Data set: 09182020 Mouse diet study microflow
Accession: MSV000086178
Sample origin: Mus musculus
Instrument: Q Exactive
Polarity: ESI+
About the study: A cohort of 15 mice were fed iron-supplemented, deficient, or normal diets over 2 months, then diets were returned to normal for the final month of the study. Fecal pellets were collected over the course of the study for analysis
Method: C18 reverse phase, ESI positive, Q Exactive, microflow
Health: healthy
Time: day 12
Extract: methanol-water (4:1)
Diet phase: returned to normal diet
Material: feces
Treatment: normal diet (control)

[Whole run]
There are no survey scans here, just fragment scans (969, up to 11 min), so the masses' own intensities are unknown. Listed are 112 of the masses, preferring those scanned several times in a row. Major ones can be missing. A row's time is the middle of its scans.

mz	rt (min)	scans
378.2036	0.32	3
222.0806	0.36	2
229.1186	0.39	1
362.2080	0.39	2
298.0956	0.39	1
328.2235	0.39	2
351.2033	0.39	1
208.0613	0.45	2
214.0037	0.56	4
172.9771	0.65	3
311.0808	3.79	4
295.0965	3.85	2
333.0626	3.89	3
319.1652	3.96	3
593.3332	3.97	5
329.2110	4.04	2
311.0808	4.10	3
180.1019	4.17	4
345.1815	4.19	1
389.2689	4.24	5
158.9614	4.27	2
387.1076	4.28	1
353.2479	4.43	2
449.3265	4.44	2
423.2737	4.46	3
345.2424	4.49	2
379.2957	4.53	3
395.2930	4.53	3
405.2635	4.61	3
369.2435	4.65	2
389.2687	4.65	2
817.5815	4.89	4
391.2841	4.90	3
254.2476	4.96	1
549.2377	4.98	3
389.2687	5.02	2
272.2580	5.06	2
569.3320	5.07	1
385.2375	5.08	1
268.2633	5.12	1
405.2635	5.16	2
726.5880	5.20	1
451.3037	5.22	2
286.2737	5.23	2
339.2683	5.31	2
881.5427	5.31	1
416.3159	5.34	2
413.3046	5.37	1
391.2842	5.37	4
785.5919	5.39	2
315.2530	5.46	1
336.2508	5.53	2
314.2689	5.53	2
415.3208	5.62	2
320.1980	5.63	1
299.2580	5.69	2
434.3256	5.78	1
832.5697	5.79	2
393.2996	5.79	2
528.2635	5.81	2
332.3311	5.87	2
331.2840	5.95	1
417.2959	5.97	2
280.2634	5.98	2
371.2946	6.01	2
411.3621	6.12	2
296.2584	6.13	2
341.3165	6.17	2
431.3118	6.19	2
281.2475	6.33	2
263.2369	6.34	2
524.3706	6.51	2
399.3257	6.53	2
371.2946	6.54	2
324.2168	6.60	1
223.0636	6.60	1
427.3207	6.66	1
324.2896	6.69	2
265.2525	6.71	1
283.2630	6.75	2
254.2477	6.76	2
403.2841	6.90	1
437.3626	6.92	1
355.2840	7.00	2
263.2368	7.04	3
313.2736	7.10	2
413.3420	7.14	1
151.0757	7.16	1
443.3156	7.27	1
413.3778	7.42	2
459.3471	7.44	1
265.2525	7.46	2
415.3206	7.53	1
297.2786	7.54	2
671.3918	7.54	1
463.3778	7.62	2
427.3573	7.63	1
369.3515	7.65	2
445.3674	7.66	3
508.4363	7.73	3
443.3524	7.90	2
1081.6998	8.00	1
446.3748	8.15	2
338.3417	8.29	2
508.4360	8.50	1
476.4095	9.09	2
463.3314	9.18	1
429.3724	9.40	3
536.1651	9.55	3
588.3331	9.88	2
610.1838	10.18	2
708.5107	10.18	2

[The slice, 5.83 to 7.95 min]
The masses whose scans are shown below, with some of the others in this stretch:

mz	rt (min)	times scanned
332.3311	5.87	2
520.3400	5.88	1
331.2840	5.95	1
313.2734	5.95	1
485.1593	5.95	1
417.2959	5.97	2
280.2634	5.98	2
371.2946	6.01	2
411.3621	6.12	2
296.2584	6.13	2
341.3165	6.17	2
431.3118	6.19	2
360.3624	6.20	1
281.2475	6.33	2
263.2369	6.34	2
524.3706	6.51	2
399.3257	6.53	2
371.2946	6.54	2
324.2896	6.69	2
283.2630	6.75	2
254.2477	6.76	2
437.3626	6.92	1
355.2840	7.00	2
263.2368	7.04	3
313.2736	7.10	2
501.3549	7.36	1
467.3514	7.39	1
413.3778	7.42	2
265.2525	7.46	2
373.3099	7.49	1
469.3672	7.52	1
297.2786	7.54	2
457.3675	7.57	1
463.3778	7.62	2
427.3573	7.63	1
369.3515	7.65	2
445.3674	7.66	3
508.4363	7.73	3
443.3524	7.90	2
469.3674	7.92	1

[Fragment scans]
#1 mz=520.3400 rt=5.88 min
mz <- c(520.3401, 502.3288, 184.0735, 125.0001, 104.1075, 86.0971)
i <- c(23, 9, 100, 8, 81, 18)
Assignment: Fragments are those of a lysophosphatidylcholine. Mass fits LPC 18:2, C26H50NO7P, as [M+H]+.
Fragment ions: 520.3401 = C26H51NO7P+ (precursor); 502.3288 = C26H49NO6P+; 184.0735 = C5H15NO4P+; 125.0001 = C2H6O4P+; 104.1075 = C5H14NO+; 86.0971 = C5H12N+

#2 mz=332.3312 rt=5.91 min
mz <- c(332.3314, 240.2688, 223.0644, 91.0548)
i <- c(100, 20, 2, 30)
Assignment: [M]+ of C23H42N: Benzyl-dimethyl-tetradecylammonium, CCCCCCCCCCCCCC[N+](C)(C)Cc1ccccc1, or an isomer much like it.
Fragment ions: 332.3314 = C23H42N+ (precursor); 240.2688 = C16H34N+; 91.0548 = C7H7+

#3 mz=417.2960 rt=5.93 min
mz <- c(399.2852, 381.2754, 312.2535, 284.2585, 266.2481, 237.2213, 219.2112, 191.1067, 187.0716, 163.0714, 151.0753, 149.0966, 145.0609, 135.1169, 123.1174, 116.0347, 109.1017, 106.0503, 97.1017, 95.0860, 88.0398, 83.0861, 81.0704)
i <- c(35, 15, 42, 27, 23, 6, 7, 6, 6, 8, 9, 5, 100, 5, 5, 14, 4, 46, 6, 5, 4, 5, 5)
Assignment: Ion C21H41N2O6+, likely [M+H]+ of C21H40N2O6; structure open.
Chance of each structure for C21H40N2O6 [M+H]+: CCCCCCCCCCCCCC(O)CC(=O)NCC(=O)NC(CO)C(=O)O (in silico), p=15%; CC(C)CCCCCCCCCCC(O)CC(=O)NCC(=O)NC(CO)C(=O)O (in silico), p=6%; other, p=79%
Fragment ions: 399.2852 = C21H39N2O5+; 381.2754 = C21H37N2O4+; 312.2535 = C18H34NO3+; 284.2585 = C17H34NO2+; 266.2481 = C17H32NO+; 237.2213 = C16H29O+; 219.2112 = C16H27+; 191.1067 = C12H15O2+; 187.0716 = C7H11N2O4+; 163.0714 = C5H11N2O4+; 151.0753 = C9H11O2+; 149.0966 = C10H13O+; 145.0609 = C5H9N2O3+; 135.1169 = C10H15+; 123.1174 = C9H15+; 116.0347 = C4H6NO3+; 109.1017 = C8H13+; 106.0503 = C3H8NO3+; 97.1017 = C7H13+; 95.0860 = C7H11+; 88.0398 = C3H6NO2+; 83.0861 = C6H11+; 81.0704 = C6H9+

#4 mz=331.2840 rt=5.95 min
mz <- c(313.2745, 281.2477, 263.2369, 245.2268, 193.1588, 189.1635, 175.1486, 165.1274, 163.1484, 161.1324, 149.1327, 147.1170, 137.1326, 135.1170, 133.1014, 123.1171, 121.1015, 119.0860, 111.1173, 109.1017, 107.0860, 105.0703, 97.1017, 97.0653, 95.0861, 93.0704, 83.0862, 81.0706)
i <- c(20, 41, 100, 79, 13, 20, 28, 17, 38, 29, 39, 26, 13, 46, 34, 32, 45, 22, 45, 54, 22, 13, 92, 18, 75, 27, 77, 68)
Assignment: Ion C19H39O4+, likely [M+H]+ of C19H38O4; structure open. Class: Fatty Acyls.
Chance of each structure for C19H38O4 [M+H]+: methyl 10,18-dihydroxyoctadecanoate, COC(=O)CCCCCCCCC(O)CCCCCCCCO, p=17%; methyl 9,18-dihydroxyoctadecanoate, COC(=O)CCCCCCCC(O)CCCCCCCCCO, p=16%; methyl 9,10-dihydroxyoctadecanoate, CCCCCCCCC(O)C(O)CCCCCCCC(=O)OC, p=6%; other, p=61%
Fragment ions: 313.2745 = C19H37O3+; 281.2477 = C18H33O2+; 263.2369 = C18H31O+; 245.2268 = C18H29+; 175.1486 = C13H19+; 165.1274 = C11H17O+; 163.1484 = C12H19+; 161.1324 = C12H17+; 149.1327 = C11H17+; 147.1170 = C11H15+; 137.1326 = C10H17+; 135.1170 = C10H15+; 133.1014 = C10H13+; 123.1171 = C9H15+; 119.0860 = C9H11+; 111.1173 = C8H15+; 109.1017 = C8H13+; 107.0860 = C8H11+; 105.0703 = C8H9+; 97.1017 = C7H13+; 97.0653 = C6H9O+; 95.0861 = C7H11+; 93.0704 = C7H9+; 83.0862 = C6H11+; 81.0706 = C6H9+

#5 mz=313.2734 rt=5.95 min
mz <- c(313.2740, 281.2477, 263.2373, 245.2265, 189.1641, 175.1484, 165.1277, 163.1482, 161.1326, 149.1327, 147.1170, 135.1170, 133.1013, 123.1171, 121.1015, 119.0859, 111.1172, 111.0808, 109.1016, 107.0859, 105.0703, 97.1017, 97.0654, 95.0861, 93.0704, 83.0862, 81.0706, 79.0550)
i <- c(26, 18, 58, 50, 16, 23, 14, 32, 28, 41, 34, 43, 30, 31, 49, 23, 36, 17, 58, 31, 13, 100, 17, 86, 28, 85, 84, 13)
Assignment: Comes out with scan 4, and together they fit one molecule, C19H38O4, as [M+H]+ there and [M+H-H2O]+ here. That would make the ion C19H37O3+.
Fragment ions: 313.2740 = C19H37O3+ (precursor); 281.2477 = C18H33O2+; 263.2373 = C18H31O+; 245.2265 = C18H29+; 165.1277 = C11H17O+; 163.1482 = C12H19+; 161.1326 = C12H17+; 149.1327 = C11H17+; 147.1170 = C11H15+; 135.1170 = C10H15+; 133.1013 = C10H13+; 123.1171 = C9H15+; 119.0859 = C9H11+; 111.1172 = C8H15+; 111.0808 = C7H11O+; 109.1016 = C8H13+; 107.0859 = C8H11+; 105.0703 = C8H9+; 97.1017 = C7H13+; 97.0654 = C6H9O+; 95.0861 = C7H11+; 93.0704 = C7H9+; 83.0862 = C6H11+; 81.0706 = C6H9+; 79.0550 = C6H7+

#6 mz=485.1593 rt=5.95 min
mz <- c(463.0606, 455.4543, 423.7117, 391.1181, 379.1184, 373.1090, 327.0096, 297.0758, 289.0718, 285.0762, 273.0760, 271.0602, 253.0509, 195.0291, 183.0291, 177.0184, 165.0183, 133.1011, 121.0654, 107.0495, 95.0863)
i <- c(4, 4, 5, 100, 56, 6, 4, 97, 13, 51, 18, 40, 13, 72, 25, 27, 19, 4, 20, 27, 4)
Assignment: Ion C29H25O7+, likely [M+H]+ of C29H24O7; structure open.
Fragment ions: 391.1181 = C23H19O6+; 379.1184 = C22H19O6+; 373.1090 = C23H17O5+; 297.0758 = C17H13O5+; 289.0718 = C15H13O6+; 285.0762 = C16H13O5+; 273.0760 = C15H13O5+; 271.0602 = C15H11O5+; 253.0509 = C15H9O4+; 195.0291 = C9H7O5+; 183.0291 = C8H7O5+; 177.0184 = C9H5O4+; 165.0183 = C8H5O4+; 133.1011 = C10H13+; 121.0654 = C8H9O+; 107.0495 = C7H7O+; 95.0863 = C7H11+

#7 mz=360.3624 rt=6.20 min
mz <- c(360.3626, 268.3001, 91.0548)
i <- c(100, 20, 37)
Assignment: The ion is C25H46N+.
Fragment ions: 360.3626 = C25H46N+ (precursor); 268.3001 = C18H38N+; 91.0548 = C7H7+

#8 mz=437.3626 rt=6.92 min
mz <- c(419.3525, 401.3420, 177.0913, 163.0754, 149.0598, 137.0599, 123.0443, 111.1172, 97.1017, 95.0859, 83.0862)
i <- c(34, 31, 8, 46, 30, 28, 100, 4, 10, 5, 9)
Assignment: Ion C27H49O4+, likely [M+H]+ of C27H48O4; structure open.
Chance of each structure for C27H48O4 [M+H]+: OCCCCCCCCCCCCCCCCCCCC(O)Cc1cc(O)cc(O)c1 (in silico), p=7%; CCCCCCC(O)C(O)CCCCCCCCCCCCCc1cc(O)cc(O)c1 (in silico), p=6%; other, p=87%
Fragment ions: 419.3525 = C27H47O3+; 401.3420 = C27H45O2+; 177.0913 = C11H13O2+; 163.0754 = C10H11O2+; 149.0598 = C9H9O2+; 137.0599 = C8H9O2+; 123.0443 = C7H7O2+; 111.1172 = C8H15+; 97.1017 = C7H13+; 95.0859 = C7H11+; 83.0862 = C6H11+

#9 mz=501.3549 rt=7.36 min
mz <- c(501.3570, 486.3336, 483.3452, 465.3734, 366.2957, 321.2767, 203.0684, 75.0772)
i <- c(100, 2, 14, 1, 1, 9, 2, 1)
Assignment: Ion C29H50NaO5+, likely [M+Na]+ of C29H50O5; structure open.
Fragment ions: 501.3570 = C29H50NaO5+ (precursor); 486.3336 = C28H47NaO5+•; 483.3452 = C29H48NaO4+; 321.2767 = C19H38NaO2+; 203.0684 = C10H12NaO3+

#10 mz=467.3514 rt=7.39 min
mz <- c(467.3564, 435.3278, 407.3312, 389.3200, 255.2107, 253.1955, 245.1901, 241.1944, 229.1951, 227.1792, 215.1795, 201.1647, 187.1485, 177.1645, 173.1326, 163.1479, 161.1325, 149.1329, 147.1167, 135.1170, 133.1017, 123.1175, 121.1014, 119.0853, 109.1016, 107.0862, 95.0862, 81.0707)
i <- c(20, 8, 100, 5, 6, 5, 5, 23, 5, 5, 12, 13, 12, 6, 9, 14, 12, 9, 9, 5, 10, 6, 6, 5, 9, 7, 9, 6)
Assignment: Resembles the [M+H-H2O]+ spectrum of methyl betulonate (C=C(C)C1CCC2(C(=O)OC)CCC3(C)C(CCC4C5(C)CCC(=O)C(C)(C)C5CCC43C)C12, m/z 451.3571); the precursor differs by +O. That gives C31H47O3+. The link is tentative.
Fragment ions: 467.3564 = C31H47O3+ (precursor); 407.3312 = C29H43O+; 255.2107 = C19H27+; 253.1955 = C19H25+; 245.1901 = C17H25O+; 229.1951 = C17H25+; 215.1795 = C16H23+; 201.1647 = C15H21+; 187.1485 = C14H19+; 177.1645 = C13H21+; 173.1326 = C13H17+; 163.1479 = C12H19+; 161.1325 = C12H17+; 149.1329 = C11H17+; 147.1167 = C11H15+; 135.1170 = C10H15+; 133.1017 = C10H13+; 123.1175 = C9H15+; 119.0853 = C9H11+; 109.1016 = C8H13+; 107.0862 = C8H11+; 95.0862 = C7H11+; 81.0707 = C6H9+

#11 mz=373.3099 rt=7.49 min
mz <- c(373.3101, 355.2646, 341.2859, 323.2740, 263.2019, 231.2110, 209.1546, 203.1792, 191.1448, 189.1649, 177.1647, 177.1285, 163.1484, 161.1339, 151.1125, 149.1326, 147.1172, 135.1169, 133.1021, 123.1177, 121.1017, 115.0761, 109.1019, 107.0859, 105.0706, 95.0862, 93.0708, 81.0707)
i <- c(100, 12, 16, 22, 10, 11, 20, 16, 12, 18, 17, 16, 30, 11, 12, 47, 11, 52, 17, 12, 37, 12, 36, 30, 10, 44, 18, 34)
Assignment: The ion is C25H41O2+. Class: Steroids and steroid derivatives.
Chance of each structure: COC(=O)CCC(C)C1CCC2C3CCC4CC(O)CCC4(C)C3CCC12C as [M+H-H2O]+, p=38%; COC(=O)CCC(C)C1CCC2C3CCC4CCCCC4(C)C3=CCC12C as [M+H]+, p=7%; COC(=O)CCC(C)C1CCC2C3CCC4CCC(O)CC4(C)C3CCC12C as [M+H-H2O]+, p=3%; CC(CCC(=O)OCO)C1CCC2C3CCC4CCCCC4(C)C3CCC12C as [M+H-H2O]+, p=3%; COC(=O)CCC(C)C1CCC2C3CCC4(O)CCCCC4(C)C3CCC12C as [M+H-H2O]+, p=3%; other, p=46%
Fragment ions: 373.3101 = C25H41O2+ (precursor); 323.2740 = C24H35+; 263.2019 = C17H27O2+; 231.2110 = C17H27+; 209.1546 = C13H21O2+; 203.1792 = C15H23+; 189.1649 = C14H21+; 177.1647 = C13H21+; 177.1285 = C12H17O+; 163.1484 = C12H19+; 151.1125 = C10H15O+; 149.1326 = C11H17+; 147.1172 = C11H15+; 135.1169 = C10H15+; 133.1021 = C10H13+; 123.1177 = C9H15+; 115.0761 = C6H11O2+; 109.1019 = C8H13+; 107.0859 = C8H11+; 105.0706 = C8H9+; 95.0862 = C7H11+; 93.0708 = C7H9+; 81.0707 = C6H9+

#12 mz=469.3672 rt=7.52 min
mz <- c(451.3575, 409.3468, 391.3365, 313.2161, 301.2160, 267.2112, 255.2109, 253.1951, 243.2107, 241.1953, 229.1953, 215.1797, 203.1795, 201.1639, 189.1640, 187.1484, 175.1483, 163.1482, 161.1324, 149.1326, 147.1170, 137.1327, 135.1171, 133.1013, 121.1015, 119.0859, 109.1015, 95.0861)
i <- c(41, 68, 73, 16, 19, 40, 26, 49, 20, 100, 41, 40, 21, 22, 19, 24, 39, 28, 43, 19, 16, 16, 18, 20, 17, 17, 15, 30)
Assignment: Ion C31H49O3+, likely [M+H]+ of C31H48O3; structure open.
Fragment ions: 451.3575 = C31H47O2+; 409.3468 = C29H45O+; 391.3365 = C29H43+; 313.2161 = C21H29O2+; 301.2160 = C20H29O2+; 267.2112 = C20H27+; 255.2109 = C19H27+; 253.1951 = C19H25+; 243.2107 = C18H27+; 241.1953 = C18H25+; 229.1953 = C17H25+; 215.1797 = C16H23+; 203.1795 = C15H23+; 201.1639 = C15H21+; 189.1640 = C14H21+; 187.1484 = C14H19+; 175.1483 = C13H19+; 163.1482 = C12H19+; 161.1324 = C12H17+; 149.1326 = C11H17+; 147.1170 = C11H15+; 137.1327 = C10H17+; 135.1171 = C10H15+; 133.1013 = C10H13+; 119.0859 = C9H11+; 109.1015 = C8H13+; 95.0861 = C7H11+

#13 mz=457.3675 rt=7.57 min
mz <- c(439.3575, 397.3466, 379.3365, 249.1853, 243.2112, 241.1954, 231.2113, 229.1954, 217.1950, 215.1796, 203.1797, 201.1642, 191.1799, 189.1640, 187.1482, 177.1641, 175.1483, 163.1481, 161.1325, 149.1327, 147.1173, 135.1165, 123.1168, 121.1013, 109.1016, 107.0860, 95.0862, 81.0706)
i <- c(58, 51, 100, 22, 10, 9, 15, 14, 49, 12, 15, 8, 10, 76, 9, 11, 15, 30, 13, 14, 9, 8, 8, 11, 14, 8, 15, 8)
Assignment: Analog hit: methyl betulonate | C=C(C)C1CCC2(C(=O)OC)CCC3(C)C(CCC4C5(C)CCC(=O)C(C)(C)C5CCC43C)C12 | [M+H]+ | delta -12.0000 | -C. Likely C30H48O3, observed as [M+H]+. The link is tentative.
Fragment ions: 439.3575 = C30H47O2+; 397.3466 = C28H45O+; 379.3365 = C28H43+; 249.1853 = C16H25O2+; 241.1954 = C18H25+; 229.1954 = C17H25+; 217.1950 = C16H25+; 215.1796 = C16H23+; 203.1797 = C15H23+; 201.1642 = C15H21+; 191.1799 = C14H23+; 189.1640 = C14H21+; 187.1482 = C14H19+; 177.1641 = C13H21+; 175.1483 = C13H19+; 163.1481 = C12H19+; 161.1325 = C12H17+; 149.1327 = C11H17+; 147.1173 = C11H15+; 135.1165 = C10H15+; 123.1168 = C9H15+; 109.1016 = C8H13+; 107.0860 = C8H11+; 95.0862 = C7H11+; 81.0706 = C6H9+

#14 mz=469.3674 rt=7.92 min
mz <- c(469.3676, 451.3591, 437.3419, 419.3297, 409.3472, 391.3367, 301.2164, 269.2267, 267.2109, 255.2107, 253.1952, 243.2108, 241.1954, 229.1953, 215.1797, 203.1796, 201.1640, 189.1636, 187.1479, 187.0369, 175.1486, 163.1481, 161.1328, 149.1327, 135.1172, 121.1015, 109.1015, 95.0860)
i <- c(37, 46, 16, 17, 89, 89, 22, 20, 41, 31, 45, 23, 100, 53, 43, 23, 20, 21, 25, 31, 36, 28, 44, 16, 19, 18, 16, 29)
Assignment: Ion C31H49O3+, likely [M+H]+ of C31H48O3; structure open.
Fragment ions: 469.3676 = C31H49O3+ (precursor); 451.3591 = C31H47O2+; 437.3419 = C30H45O2+; 409.3472 = C29H45O+; 391.3367 = C29H43+; 301.2164 = C20H29O2+; 269.2267 = C20H29+; 267.2109 = C20H27+; 255.2107 = C19H27+; 253.1952 = C19H25+; 243.2108 = C18H27+; 241.1954 = C18H25+; 229.1953 = C17H25+; 215.1797 = C16H23+; 203.1796 = C15H23+; 201.1640 = C15H21+; 189.1636 = C14H21+; 187.1479 = C14H19+; 175.1486 = C13H19+; 163.1481 = C12H19+; 161.1328 = C12H17+; 149.1327 = C11H17+; 135.1172 = C10H15+; 109.1015 = C8H13+; 95.0860 = C7H11+

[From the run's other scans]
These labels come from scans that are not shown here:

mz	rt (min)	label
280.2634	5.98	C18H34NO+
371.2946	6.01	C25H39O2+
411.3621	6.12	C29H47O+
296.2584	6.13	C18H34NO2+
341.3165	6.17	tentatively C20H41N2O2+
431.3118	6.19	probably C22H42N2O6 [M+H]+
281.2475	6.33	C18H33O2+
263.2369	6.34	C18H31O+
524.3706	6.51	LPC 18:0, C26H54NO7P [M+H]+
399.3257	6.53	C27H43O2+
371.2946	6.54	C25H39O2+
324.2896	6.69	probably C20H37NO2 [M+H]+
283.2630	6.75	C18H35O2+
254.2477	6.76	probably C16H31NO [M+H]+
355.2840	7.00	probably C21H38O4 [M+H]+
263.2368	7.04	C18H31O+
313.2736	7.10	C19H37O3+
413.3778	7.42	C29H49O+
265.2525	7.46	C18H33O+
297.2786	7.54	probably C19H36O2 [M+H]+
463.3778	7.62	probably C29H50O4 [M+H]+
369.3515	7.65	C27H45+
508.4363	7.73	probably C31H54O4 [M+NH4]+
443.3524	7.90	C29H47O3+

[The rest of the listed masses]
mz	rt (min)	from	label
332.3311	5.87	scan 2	Benzyl-dimethyl-tetradecylammonium or an isomer, C23H42N [M]+, usually a lab contaminant
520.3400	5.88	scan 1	LPC 18:2, C26H50NO7P [M+H]+
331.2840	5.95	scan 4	probably C19H38O4 [M+H]+
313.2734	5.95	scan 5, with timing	probably [M+H-H2O]+ of the molecule that gives 331.2840 (C19H38O4)
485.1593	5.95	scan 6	probably C29H24O7 [M+H]+
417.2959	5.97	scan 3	probably C21H40N2O6 [M+H]+
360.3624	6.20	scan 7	C25H46N+
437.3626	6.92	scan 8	probably C27H48O4 [M+H]+
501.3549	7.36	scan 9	probably C29H50O5 [M+Na]+
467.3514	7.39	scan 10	C31H47O3+
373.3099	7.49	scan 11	C25H41O2+
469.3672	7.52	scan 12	probably C31H48O3 [M+H]+
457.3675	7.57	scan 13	probably C30H48O3 [M+H]+
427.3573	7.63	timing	probably [M+H-2H2O]+ of the molecule that gives 463.3778 (C29H50O4)
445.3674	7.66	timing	probably [M+H-H2O]+ of the molecule that gives 463.3778 (C29H50O4)
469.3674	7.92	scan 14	probably C31H48O3 [M+H]+

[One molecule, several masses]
- At 5.95 min, 2 masses probably come from one molecule, C19H38O4: 331.2840 [M+H]+ and 313.2734 [M+H-H2O]+.
- At 7.62 min, 3 masses probably come from one molecule, C29H50O4: 463.3778 [M+H]+, 445.3674 [M+H-H2O]+ and 427.3573 [M+H-2H2O]+.